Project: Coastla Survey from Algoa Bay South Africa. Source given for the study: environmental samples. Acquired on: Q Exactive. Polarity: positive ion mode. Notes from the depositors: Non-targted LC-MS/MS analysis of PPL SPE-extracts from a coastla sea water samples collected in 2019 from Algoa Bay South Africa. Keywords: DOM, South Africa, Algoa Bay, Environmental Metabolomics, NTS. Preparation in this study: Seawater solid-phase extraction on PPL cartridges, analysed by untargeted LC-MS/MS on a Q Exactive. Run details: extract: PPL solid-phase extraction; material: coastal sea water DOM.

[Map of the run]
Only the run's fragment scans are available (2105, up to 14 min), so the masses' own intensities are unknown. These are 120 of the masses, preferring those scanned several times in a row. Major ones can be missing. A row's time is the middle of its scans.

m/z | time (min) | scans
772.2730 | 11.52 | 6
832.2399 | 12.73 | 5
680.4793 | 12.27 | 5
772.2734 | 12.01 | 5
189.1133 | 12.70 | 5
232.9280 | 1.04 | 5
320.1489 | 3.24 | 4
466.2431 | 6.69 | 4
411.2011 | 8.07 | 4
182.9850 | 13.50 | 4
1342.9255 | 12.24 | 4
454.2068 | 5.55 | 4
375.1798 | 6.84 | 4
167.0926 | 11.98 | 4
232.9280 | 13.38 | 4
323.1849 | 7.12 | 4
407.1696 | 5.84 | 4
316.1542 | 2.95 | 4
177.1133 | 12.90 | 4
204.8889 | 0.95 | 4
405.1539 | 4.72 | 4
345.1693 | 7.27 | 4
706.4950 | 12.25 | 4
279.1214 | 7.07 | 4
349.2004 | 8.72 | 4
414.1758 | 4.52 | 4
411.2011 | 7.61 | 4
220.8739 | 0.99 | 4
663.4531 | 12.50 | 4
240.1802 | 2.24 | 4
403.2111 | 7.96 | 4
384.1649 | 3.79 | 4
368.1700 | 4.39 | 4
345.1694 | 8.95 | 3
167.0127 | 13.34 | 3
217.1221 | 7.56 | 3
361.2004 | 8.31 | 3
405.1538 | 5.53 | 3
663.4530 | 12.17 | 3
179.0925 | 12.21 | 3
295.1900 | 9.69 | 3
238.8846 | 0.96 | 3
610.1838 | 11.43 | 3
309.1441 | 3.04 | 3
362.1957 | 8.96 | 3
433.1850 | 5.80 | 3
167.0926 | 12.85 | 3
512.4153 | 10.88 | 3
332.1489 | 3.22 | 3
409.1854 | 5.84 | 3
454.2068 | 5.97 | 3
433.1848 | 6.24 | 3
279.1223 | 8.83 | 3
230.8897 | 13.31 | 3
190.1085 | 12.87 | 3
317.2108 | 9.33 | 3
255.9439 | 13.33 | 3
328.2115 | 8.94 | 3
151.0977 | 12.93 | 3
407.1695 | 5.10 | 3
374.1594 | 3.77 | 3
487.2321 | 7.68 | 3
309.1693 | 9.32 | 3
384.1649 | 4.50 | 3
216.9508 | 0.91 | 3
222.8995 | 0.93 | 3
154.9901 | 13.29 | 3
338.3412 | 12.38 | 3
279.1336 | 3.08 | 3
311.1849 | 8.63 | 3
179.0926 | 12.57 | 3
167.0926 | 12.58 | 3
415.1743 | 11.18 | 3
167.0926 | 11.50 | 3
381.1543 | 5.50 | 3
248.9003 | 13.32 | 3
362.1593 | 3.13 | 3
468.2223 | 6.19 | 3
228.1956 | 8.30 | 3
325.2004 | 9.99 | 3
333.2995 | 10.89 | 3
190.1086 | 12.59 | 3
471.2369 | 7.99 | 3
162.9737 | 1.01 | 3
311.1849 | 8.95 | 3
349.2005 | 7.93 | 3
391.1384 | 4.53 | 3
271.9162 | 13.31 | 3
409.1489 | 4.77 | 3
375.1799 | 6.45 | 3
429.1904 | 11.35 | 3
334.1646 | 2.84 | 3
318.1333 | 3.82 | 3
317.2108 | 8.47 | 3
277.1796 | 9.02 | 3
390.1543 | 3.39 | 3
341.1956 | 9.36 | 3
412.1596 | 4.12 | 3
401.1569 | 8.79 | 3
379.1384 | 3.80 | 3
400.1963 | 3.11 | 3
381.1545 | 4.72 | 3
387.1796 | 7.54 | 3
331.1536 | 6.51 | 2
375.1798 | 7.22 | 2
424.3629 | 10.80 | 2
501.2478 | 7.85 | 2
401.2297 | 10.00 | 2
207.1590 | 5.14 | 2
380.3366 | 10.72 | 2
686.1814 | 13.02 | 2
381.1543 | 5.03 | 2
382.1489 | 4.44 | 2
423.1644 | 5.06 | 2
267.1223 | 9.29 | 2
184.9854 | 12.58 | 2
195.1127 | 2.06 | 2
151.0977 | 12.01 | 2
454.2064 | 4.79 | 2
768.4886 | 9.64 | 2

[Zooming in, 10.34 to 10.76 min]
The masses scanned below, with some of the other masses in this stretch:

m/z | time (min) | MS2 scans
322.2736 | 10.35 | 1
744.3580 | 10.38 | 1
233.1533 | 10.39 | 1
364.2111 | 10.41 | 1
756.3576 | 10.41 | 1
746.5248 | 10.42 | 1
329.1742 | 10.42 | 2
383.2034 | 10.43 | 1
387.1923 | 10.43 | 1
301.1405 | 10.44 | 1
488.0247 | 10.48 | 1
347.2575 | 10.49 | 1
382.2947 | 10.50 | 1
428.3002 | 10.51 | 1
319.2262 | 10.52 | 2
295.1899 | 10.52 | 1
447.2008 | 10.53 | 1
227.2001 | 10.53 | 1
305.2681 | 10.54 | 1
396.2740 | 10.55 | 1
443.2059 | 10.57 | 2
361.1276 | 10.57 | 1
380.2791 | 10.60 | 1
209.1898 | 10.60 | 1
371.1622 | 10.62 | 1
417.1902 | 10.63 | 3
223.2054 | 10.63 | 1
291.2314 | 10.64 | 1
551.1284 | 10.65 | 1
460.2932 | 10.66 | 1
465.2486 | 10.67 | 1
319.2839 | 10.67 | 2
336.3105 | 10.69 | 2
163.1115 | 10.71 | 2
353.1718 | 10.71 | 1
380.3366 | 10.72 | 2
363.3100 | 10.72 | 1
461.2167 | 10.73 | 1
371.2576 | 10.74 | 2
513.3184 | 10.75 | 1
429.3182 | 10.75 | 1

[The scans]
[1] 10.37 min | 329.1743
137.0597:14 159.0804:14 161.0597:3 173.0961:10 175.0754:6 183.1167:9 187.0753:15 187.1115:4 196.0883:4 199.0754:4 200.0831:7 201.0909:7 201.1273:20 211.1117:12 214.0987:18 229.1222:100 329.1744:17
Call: Peaks explained: 229.1222 C15H17O2+, 201.1273 C14H17O+. Composition C20H25O4+; not identified further.

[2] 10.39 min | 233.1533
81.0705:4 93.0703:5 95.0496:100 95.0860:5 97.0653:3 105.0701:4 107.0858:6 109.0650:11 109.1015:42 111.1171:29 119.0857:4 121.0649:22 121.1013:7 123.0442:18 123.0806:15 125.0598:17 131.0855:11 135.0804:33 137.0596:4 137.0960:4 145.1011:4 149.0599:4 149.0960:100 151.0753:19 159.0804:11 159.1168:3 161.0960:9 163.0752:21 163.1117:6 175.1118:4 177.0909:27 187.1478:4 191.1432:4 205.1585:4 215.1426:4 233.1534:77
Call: Peaks explained: 177.0909 C11H13O2+, 149.0960 C10H13O+, 121.0649 C8H9O+, 111.1171 C8H15+, 109.1015 C8H13+, 95.0496 C6H7O+. Composition C15H21O2+; not identified further.

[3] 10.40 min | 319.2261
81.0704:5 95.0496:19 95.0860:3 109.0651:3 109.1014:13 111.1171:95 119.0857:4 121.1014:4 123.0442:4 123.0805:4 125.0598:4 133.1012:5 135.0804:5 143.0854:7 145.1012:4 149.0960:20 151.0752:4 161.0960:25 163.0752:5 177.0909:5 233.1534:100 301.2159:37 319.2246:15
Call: Fragments: 301.2159 C20H29O2+, 233.1534 C15H21O2+, 111.1171 C8H15+. Composition C20H31O3+; not identified further.

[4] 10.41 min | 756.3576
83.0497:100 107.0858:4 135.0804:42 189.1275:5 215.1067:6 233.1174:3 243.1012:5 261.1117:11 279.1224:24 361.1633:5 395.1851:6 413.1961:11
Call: Assigned ions: 413.1961 C24H29O6+, 395.1851 C24H27O5+, 279.1224 C15H19O5+, 261.1117 C15H17O4+, 215.1067 C14H15O2+, 83.0497 C5H7O+. C40H54NO13+; most likely C40H50O13 as [M+NH4]+. No structure assigned.
Candidates for C40H50O13 [M+NH4]+, with the chance of each:
CC=C(C)C(=O)OC(C1=C(C)C(=O)OC1OC1OC(=O)C(C)=C1C(OC(=O)C(C)=CC)C1(C)C(C)CCC2OC21C=O)C1(C)C(C)CCC2OC21C=O: 0.17
none of these: 0.83

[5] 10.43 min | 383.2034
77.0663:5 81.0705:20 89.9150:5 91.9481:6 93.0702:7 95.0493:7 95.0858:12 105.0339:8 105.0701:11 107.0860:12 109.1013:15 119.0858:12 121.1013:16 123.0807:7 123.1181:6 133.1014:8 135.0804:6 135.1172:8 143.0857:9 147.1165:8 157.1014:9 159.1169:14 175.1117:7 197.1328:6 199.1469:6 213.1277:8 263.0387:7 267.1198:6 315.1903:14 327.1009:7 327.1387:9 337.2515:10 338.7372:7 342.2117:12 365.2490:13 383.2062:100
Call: Tentative composition C18H32NaO7+. This ion alone may not settle the call.

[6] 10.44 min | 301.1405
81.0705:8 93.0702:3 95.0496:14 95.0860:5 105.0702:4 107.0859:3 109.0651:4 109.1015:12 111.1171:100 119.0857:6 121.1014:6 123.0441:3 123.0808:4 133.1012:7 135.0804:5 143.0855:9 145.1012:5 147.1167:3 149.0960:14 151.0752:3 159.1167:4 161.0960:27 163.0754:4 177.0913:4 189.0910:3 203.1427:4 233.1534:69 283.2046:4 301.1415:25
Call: Composition C16H22NaO4+; not identified further. This ion alone may not settle the call.

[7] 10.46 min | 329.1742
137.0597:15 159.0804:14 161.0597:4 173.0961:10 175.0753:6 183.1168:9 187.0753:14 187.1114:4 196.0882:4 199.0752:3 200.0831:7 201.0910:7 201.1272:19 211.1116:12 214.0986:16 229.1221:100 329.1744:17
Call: Fragments: 229.1221 C15H17O2+, 201.1272 C14H17O+, 137.0597 C8H9O2+. Composition C20H25O4+; not identified further.

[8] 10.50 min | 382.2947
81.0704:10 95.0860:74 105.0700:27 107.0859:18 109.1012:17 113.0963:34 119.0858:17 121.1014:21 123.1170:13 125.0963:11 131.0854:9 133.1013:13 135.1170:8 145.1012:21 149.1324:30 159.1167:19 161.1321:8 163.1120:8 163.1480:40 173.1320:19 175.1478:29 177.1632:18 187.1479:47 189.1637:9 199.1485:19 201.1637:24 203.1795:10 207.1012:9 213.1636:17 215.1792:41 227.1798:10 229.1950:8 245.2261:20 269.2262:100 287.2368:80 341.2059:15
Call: Peaks explained: 287.2368 C20H31O+, 269.2262 C20H29+, 95.0860 C7H11+. C22H40NO4+; most likely C22H36O4 as [M+NH4]+. No structure assigned.

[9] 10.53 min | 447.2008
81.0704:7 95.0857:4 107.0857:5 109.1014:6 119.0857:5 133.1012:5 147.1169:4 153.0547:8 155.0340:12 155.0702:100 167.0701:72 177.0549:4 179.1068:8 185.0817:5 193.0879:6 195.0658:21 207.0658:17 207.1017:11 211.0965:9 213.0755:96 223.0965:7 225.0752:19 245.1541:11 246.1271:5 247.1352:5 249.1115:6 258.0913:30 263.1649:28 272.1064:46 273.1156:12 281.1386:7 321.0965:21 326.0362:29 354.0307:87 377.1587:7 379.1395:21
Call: Fragments: 321.0965 C16H17O7+, 263.1649 C16H23O3+, 213.0755 C10H13O5+, 195.0658 C10H11O4+, 167.0701 C9H11O3+, 155.0702 C8H11O3+. C24H31O8+; most likely C24H30O8 as [M+H]+. No structure assigned.

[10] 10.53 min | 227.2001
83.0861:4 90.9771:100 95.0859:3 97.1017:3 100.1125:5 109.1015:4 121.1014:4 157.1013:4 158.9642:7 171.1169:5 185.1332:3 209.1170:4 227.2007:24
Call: Assigned product ions: 121.1014 C9H13+, 83.0861 C6H11+. Tentative composition C14H27O2+. Some main peaks are unassigned, so the spectrum may be mixed.

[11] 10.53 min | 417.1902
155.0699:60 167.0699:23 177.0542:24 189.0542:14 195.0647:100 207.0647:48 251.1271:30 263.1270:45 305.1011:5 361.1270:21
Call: Assigned product ions: 207.0647 C11H11O4+, 195.0647 C10H11O4+, 189.0542 C11H9O3+, 177.0542 C10H9O3+, 167.0699 C9H11O3+, 155.0699 C8H11O3+. C23H29O7+; most likely C23H28O7 as [M+H]+. No structure assigned. Class: Organooxygen compounds.
Candidates for C23H28O7 [M+H]+, with the chance of each:
CCC(=O)c1c(O)c(CC=C(C)C)c(O)c(Cc2c(O)c(C)c(CC)oc2=O)c1O (in silico): 0.16
none of these: 0.84

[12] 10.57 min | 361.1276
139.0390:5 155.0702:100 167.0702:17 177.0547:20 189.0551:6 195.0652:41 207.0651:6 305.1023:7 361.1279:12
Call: Assigned product ions: 195.0652 C10H11O4+, 177.0547 C10H9O3+, 167.0702 C9H11O3+, 155.0702 C8H11O3+. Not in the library, but it fragments like Arzanol (CCc1oc(=O)c(Cc2c(O)c(CC=C(C)C)c(O)c(C(C)=O)c2O)c(O)c1C) offset by -42.0470 = -C3H6. Formula C19H20O7, [M+H]+. The link is tentative.

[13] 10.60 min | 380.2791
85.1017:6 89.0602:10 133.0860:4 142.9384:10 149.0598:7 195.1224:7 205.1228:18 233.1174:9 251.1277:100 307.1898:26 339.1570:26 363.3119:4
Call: Peaks explained: 251.1277 C14H19O4+, 205.1228 C13H17O2+, 149.0598 C9H9O2+, 85.1017 C6H13+. C22H38NO4+; most likely C22H34O4 as [M+NH4]+. No structure assigned.

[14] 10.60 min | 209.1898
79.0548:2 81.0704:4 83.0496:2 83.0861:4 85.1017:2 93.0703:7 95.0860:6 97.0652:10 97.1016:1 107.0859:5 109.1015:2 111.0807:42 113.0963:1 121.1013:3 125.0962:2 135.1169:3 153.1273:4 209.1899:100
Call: Peaks explained: 111.0807 C7H11O+, 97.0652 C6H9O+, 93.0703 C7H9+. Composition C14H25O+; not identified further.

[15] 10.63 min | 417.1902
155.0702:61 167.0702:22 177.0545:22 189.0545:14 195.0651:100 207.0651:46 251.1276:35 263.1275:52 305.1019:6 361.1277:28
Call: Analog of Arzanol (CCc1oc(=O)c(Cc2c(O)c(CC=C(C)C)c(O)c(C(C)=O)c2O)c(O)c1C); mass difference +14.0157, +CH2. So [M+H]+ of C23H28O7. The scaffold is a hypothesis.

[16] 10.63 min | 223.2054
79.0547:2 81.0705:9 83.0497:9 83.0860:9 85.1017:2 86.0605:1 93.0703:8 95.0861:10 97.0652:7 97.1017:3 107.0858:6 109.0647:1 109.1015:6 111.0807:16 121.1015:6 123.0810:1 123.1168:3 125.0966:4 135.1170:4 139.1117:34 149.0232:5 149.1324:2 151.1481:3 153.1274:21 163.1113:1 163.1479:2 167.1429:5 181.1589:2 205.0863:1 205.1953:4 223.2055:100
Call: Assigned product ions: 153.1274 C10H17O+, 139.1117 C9H15O+, 111.0807 C7H11O+, 95.0861 C7H11+, 83.0497 C5H7O+, 81.0705 C6H9+. C15H27O+; most likely C15H26O as [M+H]+. No structure assigned.

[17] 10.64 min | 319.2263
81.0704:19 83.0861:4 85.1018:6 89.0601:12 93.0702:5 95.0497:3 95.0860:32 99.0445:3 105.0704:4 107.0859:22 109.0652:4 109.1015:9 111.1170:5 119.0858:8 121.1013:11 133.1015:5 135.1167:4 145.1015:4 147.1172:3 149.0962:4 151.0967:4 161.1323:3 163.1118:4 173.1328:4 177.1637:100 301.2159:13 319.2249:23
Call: Fragment formulas: 177.1637 C13H21+, 107.0859 C8H11+, 95.0860 C7H11+. Composition C20H31O3+; not identified further.

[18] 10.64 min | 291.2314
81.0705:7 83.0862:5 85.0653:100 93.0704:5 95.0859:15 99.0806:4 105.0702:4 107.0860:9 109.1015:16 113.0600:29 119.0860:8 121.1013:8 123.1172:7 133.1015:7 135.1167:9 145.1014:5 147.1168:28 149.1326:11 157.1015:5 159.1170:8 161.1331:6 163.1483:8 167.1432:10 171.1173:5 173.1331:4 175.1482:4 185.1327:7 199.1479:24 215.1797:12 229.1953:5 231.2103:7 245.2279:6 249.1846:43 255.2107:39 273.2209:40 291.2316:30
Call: Peaks explained: 273.2209 C19H29O+, 255.2107 C19H27+, 249.1846 C16H25O2+, 85.0653 C5H9O+. C19H31O2+; most likely C19H30O2 as [M+H]+. No structure assigned.

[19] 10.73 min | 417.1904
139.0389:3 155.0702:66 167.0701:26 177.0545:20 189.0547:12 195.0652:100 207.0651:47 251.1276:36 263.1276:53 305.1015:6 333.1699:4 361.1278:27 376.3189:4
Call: Peaks explained: 263.1276 C15H19O4+, 195.0652 C10H11O4+, 155.0702 C8H11O3+. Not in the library, but it fragments like Arzanol (CCc1oc(=O)c(Cc2c(O)c(CC=C(C)C)c(O)c(C(C)=O)c2O)c(O)c1C) offset by +14.0157 = +CH2. Ion C23H29O7+, neutral C23H28O7. The formula is firmer than the structure.

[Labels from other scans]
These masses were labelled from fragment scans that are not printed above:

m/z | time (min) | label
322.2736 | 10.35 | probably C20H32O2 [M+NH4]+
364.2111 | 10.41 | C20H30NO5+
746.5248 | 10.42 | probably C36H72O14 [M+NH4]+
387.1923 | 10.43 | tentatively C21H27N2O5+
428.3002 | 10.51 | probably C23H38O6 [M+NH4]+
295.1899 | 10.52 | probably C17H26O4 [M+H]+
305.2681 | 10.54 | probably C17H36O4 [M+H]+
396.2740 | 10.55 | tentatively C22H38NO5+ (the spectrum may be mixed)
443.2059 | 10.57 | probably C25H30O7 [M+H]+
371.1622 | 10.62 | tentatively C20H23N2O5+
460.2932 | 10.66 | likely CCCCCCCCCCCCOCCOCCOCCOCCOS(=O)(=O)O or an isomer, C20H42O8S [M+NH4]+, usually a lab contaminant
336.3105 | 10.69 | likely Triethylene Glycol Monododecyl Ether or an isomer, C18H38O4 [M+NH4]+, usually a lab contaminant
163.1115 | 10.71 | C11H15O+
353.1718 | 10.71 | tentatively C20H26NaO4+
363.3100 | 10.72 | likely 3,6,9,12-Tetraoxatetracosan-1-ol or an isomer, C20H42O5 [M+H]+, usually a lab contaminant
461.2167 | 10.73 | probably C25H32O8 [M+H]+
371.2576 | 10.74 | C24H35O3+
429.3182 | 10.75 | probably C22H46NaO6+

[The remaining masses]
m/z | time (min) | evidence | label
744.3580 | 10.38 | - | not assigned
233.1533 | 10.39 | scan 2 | C15H21O2+
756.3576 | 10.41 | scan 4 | probably C40H50O13 [M+NH4]+
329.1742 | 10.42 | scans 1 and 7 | C20H25O4+
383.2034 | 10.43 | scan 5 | tentatively C18H32NaO7+
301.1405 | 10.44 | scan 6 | probably C16H22NaO4+
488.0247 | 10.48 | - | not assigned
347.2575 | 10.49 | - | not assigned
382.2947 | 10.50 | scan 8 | probably C22H36O4 [M+NH4]+
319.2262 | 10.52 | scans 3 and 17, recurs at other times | C20H31O3+ (perhaps background, or a peak's tail)
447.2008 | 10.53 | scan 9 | probably C24H30O8 [M+H]+
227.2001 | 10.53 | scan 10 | tentatively C14H27O2+ (the spectrum may be mixed)
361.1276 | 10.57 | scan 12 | probably C19H20O7 [M+H]+
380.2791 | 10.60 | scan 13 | probably C22H34O4 [M+NH4]+
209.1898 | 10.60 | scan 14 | C14H25O+
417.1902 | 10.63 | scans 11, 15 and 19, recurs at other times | probably C23H28O7 [M+H]+ (perhaps background, or a peak's tail)
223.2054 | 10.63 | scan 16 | probably C15H26O [M+H]+
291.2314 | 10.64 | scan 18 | probably C19H30O2 [M+H]+
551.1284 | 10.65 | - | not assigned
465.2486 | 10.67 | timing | probably [M+Na]+ of the molecule that gives 460.2932 (likely CCCCCCCCCCCCOCCOCCOCCOCCOS(=O)(=O)O or an isomer), usually a lab contaminant
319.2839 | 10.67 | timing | probably [M+H]+ of the molecule that gives 336.3105 (likely Triethylene Glycol Monododecyl Ether or an isomer), usually a lab contaminant
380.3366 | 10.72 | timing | probably [M+NH4]+ of the molecule that gives 363.3100 (likely 3,6,9,12-Tetraoxatetracosan-1-ol or an isomer), usually a lab contaminant
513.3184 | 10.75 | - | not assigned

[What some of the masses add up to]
- At 10.66 min, 2 masses probably come from one molecule, likely CCCCCCCCCCCCOCCOCCOCCOCCOS(=O)(=O)O or an isomer (C20H42O8S), usually a lab contaminant: 460.2932 [M+NH4]+ and 465.2486 [M+Na]+.
- At 10.69 min, 2 masses probably come from one molecule, likely Triethylene Glycol Monododecyl Ether or an isomer (C18H38O4), usually a lab contaminant: 336.3105 [M+NH4]+ and 319.2839 [M+H]+.
- At 10.72 min, 2 masses probably come from one molecule, likely 3,6,9,12-Tetraoxatetracosan-1-ol or an isomer (C20H42O5), usually a lab contaminant: 363.3100 [M+H]+ and 380.3366 [M+NH4]+.